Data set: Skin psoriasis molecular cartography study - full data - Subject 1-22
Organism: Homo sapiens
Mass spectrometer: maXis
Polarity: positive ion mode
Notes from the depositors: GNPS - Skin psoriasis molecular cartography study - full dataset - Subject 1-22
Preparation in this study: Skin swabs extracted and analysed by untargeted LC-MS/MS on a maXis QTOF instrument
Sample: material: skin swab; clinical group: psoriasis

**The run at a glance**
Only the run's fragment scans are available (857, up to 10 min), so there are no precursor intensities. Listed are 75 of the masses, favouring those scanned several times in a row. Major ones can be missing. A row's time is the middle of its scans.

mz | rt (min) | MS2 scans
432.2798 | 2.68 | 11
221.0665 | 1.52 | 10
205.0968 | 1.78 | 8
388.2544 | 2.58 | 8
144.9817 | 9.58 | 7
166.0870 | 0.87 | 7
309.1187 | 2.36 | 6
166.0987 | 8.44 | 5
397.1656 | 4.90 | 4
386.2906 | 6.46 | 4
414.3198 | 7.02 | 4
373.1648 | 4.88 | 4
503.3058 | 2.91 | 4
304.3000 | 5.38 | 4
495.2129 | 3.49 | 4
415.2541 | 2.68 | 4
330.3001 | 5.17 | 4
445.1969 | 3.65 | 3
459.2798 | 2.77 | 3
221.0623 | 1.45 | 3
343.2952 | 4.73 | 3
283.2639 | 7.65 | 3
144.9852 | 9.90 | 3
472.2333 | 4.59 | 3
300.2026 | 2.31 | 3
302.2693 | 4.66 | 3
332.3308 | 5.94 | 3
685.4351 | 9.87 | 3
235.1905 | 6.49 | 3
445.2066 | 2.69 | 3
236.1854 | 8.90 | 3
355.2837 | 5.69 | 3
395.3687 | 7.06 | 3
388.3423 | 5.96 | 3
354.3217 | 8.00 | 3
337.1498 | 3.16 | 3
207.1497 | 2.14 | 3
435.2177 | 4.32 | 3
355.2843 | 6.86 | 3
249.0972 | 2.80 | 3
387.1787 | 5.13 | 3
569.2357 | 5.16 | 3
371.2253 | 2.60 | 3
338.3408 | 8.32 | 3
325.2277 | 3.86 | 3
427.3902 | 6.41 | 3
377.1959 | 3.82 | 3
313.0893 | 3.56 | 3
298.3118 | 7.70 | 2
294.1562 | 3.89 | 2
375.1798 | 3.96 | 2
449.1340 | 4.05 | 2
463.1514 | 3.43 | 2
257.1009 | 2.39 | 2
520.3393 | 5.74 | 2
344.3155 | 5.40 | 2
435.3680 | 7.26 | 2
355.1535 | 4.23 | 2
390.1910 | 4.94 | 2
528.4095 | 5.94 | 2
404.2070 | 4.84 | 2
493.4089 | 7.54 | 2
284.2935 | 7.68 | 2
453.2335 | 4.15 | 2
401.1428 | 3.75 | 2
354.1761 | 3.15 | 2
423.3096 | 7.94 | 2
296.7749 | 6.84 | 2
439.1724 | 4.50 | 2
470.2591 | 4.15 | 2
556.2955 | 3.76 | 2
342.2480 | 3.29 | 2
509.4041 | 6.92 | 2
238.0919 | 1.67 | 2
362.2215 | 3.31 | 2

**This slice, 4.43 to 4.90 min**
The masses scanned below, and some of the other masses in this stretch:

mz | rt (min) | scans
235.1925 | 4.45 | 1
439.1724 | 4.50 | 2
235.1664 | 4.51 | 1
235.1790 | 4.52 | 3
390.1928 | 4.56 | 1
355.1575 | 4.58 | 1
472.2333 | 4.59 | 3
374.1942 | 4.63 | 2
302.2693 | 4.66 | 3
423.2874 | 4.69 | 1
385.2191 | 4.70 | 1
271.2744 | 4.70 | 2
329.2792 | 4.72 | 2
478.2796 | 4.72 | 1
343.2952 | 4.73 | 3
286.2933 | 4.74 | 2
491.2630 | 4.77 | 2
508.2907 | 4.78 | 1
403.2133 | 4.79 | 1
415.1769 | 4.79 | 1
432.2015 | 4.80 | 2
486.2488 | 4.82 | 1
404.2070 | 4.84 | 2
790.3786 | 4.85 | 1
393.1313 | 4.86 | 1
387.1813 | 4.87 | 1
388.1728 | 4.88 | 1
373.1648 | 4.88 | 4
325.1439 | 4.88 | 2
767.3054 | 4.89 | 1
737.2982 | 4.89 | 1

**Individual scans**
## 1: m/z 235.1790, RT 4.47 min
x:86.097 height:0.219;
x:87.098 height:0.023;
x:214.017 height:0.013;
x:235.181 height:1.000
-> C14H23N2O+; most likely C14H22N2O as [M+H]+. No structure assigned. (p = 0.81).
Peak formulas, by exact mass: 86.097 C5H12N+; 235.181 precursor

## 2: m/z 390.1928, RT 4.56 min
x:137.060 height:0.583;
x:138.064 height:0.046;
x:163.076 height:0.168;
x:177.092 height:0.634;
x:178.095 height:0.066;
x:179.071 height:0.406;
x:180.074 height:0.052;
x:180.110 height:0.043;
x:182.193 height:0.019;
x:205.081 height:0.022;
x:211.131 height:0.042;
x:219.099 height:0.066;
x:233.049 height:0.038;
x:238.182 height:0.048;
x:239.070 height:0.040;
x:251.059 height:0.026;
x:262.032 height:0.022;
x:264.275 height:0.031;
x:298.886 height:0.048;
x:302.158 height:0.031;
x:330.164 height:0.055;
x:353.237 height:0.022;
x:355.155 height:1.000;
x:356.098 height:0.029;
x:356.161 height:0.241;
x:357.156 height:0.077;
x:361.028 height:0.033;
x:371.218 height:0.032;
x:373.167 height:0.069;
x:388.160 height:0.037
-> Tentatively Tetrahydrocurcumin, COc1cc(CCC(=O)CC(=O)CCc2ccc(O)c(OC)c2)ccc1O (C21H24O6, [M+NH4]+). (p = 0.64). Likely class: Diarylheptanoids.
Structure candidates for C21H24O6 [M+NH4]+, most likely first: 0.64 Tetrahydrocurcumin, COc1cc(CCC(=O)CC(=O)CCc2ccc(O)c(OC)c2)ccc1O; 0.13 COc1ccc(CCC(=O)CC(=O)CCc2ccc(O)c(OC)c2)cc1O; 0.09 1,7-bis(3-hydroxy-4-methoxyphenyl)heptane-3,5-dione, COc1ccc(CCC(=O)CC(=O)CCc2ccc(OC)c(O)c2)cc1O; 0.03 COc1cc(CCC(=O)CC(=O)CCc2ccc(O)c(CO)c2)ccc1O; 0.11 none of these
Peak formulas, by exact mass: 137.060 C8H9O2+; 163.076 C10H11O2+; 177.092 C11H13O2+; 179.071 C10H11O3+; 238.182 C14H24NO2+; 355.155 C21H23O5+ loss of H2O + NH3; 373.167 C21H25O6+ loss of NH3

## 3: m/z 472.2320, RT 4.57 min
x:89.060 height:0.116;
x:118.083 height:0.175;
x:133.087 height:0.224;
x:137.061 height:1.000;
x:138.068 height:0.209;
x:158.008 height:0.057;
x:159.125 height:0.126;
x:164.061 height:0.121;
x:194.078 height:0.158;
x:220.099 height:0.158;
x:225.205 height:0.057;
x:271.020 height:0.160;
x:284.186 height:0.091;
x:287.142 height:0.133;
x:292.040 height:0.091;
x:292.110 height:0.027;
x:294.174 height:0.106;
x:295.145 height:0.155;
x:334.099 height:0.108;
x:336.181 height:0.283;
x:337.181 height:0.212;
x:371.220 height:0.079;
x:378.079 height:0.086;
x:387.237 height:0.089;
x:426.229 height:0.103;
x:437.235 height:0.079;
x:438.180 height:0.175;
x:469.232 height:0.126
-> Precursor loses CH2O2 to 426.229. Small ions: 89.060 C4H9O2+. Formula: undetermined. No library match.

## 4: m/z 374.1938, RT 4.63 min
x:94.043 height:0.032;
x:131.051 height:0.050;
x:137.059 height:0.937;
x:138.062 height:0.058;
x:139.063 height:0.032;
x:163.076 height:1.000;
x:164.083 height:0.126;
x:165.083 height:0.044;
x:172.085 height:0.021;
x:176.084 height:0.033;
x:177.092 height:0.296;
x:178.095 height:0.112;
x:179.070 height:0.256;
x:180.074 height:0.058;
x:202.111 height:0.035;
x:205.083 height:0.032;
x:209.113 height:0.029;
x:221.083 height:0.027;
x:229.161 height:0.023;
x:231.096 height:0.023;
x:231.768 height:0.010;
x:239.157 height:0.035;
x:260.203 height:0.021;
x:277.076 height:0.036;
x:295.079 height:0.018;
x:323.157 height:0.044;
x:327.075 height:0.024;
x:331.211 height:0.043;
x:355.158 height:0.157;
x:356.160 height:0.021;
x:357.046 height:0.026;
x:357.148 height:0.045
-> C21H28NO5+; most likely C21H24O5 as [M+NH4]+. No structure assigned. (p = 0.89).
Peak formulas, by exact mass: 137.059 C8H9O2+; 163.076 C10H11O2+; 177.092 C11H13O2+; 179.070 C10H11O3+

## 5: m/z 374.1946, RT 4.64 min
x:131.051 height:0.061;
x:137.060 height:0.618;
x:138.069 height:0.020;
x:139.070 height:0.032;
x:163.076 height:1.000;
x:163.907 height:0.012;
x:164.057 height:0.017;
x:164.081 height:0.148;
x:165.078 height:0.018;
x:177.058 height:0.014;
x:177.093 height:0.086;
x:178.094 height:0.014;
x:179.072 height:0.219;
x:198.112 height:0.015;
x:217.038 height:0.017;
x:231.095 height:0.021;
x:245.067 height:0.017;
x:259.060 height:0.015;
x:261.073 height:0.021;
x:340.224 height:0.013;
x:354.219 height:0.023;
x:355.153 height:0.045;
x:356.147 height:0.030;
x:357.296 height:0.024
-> Composition C21H28NO5+; not identified further. (p = 0.94).
Peak formulas, by exact mass: 137.060 C8H9O2+; 163.076 C10H11O2+; 179.072 C13H9N+•

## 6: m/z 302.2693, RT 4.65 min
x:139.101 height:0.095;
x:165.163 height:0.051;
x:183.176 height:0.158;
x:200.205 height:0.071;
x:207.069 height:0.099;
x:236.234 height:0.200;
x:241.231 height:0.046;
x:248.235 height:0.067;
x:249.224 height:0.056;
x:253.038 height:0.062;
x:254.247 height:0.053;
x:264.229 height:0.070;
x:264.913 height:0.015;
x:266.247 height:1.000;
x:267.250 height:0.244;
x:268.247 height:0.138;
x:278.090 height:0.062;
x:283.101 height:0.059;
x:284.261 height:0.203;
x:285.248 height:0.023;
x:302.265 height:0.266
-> Composition C17H36NO3+; not identified further. A better scan would help confirm this. (p = 0.90).
Structure candidates for C17H35NO3 [M+H]+, most likely first: 0.12 2-dodecyl-5-(hydroxymethyl)pyrrolidine-3,4-diol, CCCCCCCCCCCCC1NC(CO)C(O)C1O; 0.07 2-(hydroxymethyl)-6-undecylpiperidine-3,4-diol, CCCCCCCCCCCC1CC(O)C(O)C(CO)N1; 0.06 2-(1-hydroxytridecyl)pyrrolidine-3,4-diol, CCCCCCCCCCCCC(O)C1NCC(O)C1O; 0.75 none of these
Peak formulas, by exact mass: 254.247 C16H32NO+ loss of CH4O2; 266.247 C17H32NO+ loss of 2 H2O

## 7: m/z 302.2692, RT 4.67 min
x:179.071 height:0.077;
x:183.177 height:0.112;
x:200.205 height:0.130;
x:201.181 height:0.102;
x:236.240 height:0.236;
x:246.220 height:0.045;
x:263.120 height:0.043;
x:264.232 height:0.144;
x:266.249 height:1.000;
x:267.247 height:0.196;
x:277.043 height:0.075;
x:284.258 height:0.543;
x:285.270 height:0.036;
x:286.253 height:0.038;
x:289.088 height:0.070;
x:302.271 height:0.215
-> Composition C17H36NO3+; not identified further. A better scan would help confirm this. (p = 0.90).
Structure candidates for C17H35NO3 [M+H]+, most likely first: 0.08 2-(1-hydroxytridecyl)pyrrolidine-3,4-diol, CCCCCCCCCCCCC(O)C1NCC(O)C1O; 0.05 2-dodecyl-5-(hydroxymethyl)pyrrolidine-3,4-diol, CCCCCCCCCCCCC1NC(CO)C(O)C1O; 0.87 none of these
Peak formulas, by exact mass: 266.249 C17H32NO+ loss of 2 H2O; 284.258 C17H34NO2+ loss of H2O; 302.271 precursor

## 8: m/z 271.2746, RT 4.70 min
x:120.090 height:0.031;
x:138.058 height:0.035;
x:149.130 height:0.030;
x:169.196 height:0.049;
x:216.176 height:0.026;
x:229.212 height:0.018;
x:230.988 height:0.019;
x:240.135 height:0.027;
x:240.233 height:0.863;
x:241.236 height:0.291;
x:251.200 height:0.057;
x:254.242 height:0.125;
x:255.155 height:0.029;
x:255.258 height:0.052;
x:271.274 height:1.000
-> Tentatively putrescine-C12:0, CCCCCCCCCCCC(=O)NCCCCN or a related isomer (C16H34N2O, [M+H]+). A better scan would help confirm this. (p = 0.69).
Peak formulas, by exact mass: 169.196 C12H25+; 240.233 C15H30NO+ loss of CH5N; 271.274 precursor

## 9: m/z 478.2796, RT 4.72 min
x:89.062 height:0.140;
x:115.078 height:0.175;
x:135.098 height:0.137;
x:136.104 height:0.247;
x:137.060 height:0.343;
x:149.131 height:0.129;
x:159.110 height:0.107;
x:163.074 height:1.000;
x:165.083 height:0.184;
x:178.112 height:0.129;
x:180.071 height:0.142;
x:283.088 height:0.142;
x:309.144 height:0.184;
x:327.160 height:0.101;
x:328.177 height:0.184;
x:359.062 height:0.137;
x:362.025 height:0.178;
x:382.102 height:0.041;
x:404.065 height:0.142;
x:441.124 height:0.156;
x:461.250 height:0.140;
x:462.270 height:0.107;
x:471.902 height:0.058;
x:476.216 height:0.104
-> Tentative composition C26H40NO7+. Much of the strong signal is not assigned to this ion.

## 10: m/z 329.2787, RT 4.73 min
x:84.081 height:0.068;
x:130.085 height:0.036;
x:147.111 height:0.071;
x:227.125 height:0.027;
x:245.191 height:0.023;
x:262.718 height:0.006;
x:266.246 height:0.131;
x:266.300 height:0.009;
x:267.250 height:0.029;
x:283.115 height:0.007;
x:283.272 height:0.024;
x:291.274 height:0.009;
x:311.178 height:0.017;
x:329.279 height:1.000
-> Composition C18H37N2O3+; not identified further. A better scan would help confirm this.

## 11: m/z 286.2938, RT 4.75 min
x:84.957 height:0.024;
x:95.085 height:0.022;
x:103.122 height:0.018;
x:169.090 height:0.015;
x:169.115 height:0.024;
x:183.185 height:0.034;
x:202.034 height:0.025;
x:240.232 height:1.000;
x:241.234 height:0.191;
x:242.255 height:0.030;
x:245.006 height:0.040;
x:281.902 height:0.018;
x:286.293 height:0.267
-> C17H37N2O+; most likely C17H36N2O as [M+H]+. No structure assigned. What was isolated is the M+1 isotope of that ion. (p = 0.72)

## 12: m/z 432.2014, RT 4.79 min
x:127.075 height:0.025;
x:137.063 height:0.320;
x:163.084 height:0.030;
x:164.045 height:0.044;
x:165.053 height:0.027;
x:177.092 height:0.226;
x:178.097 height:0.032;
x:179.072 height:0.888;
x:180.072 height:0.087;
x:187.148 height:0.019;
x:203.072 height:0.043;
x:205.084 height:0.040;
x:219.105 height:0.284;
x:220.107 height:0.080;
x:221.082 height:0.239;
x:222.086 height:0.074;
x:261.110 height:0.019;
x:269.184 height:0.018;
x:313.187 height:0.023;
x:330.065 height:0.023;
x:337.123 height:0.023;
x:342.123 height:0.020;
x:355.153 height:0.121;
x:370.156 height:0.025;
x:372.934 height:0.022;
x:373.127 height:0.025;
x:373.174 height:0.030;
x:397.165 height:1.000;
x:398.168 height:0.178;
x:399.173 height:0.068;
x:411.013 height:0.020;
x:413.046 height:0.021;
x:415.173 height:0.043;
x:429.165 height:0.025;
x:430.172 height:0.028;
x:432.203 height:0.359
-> Composition C23H30NO7+; not identified further. (p = 0.96).
Peak formulas, by exact mass: 177.092 C11H13O2+; 179.072 C13H9N+•; 203.072 C12H11O3+; 219.105 C16H13N+•; 221.082 C12H13O4+; 355.153 C21H23O5+ loss of C2H7NO2; 397.165 C23H25O6+ loss of H2O + NH3; 415.173 C23H27O7+ loss of NH3; 432.203 precursor

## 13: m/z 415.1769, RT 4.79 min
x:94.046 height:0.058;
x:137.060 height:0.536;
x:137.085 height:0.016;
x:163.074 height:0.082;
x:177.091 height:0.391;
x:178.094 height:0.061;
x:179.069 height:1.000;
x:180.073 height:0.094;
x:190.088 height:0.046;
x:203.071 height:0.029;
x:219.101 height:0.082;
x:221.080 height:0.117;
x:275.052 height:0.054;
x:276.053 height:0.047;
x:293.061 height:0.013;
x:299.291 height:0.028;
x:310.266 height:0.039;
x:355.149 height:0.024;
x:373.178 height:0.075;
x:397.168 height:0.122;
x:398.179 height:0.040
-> C23H27O7+; most likely C23H26O7 as [M+H]+. No structure assigned. (p = 0.71).
Peak formulas, by exact mass: 137.060 C8H9O2+; 177.091 C11H13O2+; 179.069 C10H11O3+; 219.101 C13H15O3+; 221.080 C12H13O4+

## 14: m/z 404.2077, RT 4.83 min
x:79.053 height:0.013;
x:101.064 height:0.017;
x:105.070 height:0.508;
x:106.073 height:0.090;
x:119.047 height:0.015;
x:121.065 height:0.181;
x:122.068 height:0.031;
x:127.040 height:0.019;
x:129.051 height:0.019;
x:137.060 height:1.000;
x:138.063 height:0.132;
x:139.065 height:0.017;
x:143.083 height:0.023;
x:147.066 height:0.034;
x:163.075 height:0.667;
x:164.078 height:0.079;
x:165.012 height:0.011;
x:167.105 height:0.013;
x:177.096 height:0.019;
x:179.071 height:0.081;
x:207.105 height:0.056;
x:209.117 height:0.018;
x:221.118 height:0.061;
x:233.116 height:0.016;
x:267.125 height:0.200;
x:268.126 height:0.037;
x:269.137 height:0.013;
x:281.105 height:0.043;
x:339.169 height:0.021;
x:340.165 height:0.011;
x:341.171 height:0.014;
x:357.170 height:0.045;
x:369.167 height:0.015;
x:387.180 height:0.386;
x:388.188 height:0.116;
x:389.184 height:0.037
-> Tentative composition C22H30NO6+. A better scan would help confirm this. (p = 0.79).
Structure candidates for C22H26O6 [M+NH4]+, most likely first: 0.11 Cc1ccc(C2OC3COC(c4ccc(C)cc4)OC3C(C(O)CO)O2)cc1; 0.89 none of these
Peak formulas, by exact mass: 105.070 C8H9+; 121.065 C8H9O+; 137.060 C8H9O2+; 163.075 C10H11O2+; 179.071 C10H11O3+; 221.118 C13H17O3+; 267.125 C14H19O5+; 357.170 C21H25O5+ loss of CH5NO; 387.180 C22H27O6+ loss of NH3; 388.188 C22H28O6+•

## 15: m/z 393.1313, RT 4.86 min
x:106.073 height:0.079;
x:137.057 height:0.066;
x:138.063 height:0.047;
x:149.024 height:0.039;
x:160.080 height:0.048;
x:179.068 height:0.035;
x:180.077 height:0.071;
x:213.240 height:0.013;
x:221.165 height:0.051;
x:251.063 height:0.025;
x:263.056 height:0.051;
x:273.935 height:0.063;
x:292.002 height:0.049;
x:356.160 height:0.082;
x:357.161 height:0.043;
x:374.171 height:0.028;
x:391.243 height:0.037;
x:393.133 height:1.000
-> Tentative composition C21H22NaO6+. A better scan would help confirm this.

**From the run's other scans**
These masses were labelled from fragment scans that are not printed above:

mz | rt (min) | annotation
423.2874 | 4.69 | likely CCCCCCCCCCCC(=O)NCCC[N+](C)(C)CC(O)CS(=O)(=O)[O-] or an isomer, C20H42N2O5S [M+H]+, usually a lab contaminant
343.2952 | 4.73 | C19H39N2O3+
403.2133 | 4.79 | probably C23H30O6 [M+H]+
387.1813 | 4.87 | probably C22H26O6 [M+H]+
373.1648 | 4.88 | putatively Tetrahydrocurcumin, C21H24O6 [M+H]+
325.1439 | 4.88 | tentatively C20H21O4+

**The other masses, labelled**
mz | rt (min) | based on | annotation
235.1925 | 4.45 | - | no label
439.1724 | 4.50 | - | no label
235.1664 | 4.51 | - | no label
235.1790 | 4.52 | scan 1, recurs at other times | probably C14H22N2O [M+H]+ (perhaps background, or a peak's tail)
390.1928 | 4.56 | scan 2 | tentatively Tetrahydrocurcumin, C21H24O6 [M+NH4]+
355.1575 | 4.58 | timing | probably [M+H-H2O]+ of the molecule that gives 390.1928 (tentatively Tetrahydrocurcumin)
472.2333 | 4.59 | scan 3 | no label
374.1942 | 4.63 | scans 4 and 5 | probably C21H24O5 [M+NH4]+
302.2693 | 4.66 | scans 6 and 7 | probably C17H36NO3+
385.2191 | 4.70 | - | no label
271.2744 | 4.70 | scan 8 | tentatively putrescine-C12:0 or an isomer, C16H34N2O [M+H]+
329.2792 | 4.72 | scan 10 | probably C18H37N2O3+
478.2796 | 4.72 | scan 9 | tentatively C26H40NO7+ (the spectrum may be mixed)
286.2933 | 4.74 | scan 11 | perhaps an isotope peak of C17H37N2O+
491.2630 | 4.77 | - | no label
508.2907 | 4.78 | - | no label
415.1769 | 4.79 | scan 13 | probably C23H26O7 [M+H]+
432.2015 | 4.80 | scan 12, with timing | probably [M+NH4]+ of the molecule that gives 415.1769 (C23H26O7)
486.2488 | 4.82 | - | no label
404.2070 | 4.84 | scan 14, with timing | probably [M+NH4]+ of the molecule that gives 387.1813 (C22H26O6)
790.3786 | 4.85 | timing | probably [2M+NH4]+ of the molecule that gives 387.1813 (C22H26O6)
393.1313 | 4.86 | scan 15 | tentatively C21H22NaO6+
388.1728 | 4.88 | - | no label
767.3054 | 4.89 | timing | probably [2M+Na]+ of the molecule that gives 373.1648 (putatively Tetrahydrocurcumin)
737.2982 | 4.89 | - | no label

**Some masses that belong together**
- At 4.56 min, 2 masses probably come from one molecule, tentatively Tetrahydrocurcumin (C21H24O6): 390.1928 [M+NH4]+ and 355.1575 [M+H-H2O]+.
- At 4.79 min, 2 masses probably come from one molecule, C23H26O7: 415.1769 [M+H]+ and 432.2015 [M+NH4]+.
- At 4.87 min, 3 masses probably come from one molecule, C22H26O6: 387.1813 [M+H]+, 404.2070 [M+NH4]+ and 790.3786 [2M+NH4]+.
- At 4.88 min, 2 masses probably come from one molecule, putatively Tetrahydrocurcumin (C21H24O6): 373.1648 [M+H]+ and 767.3054 [2M+Na]+.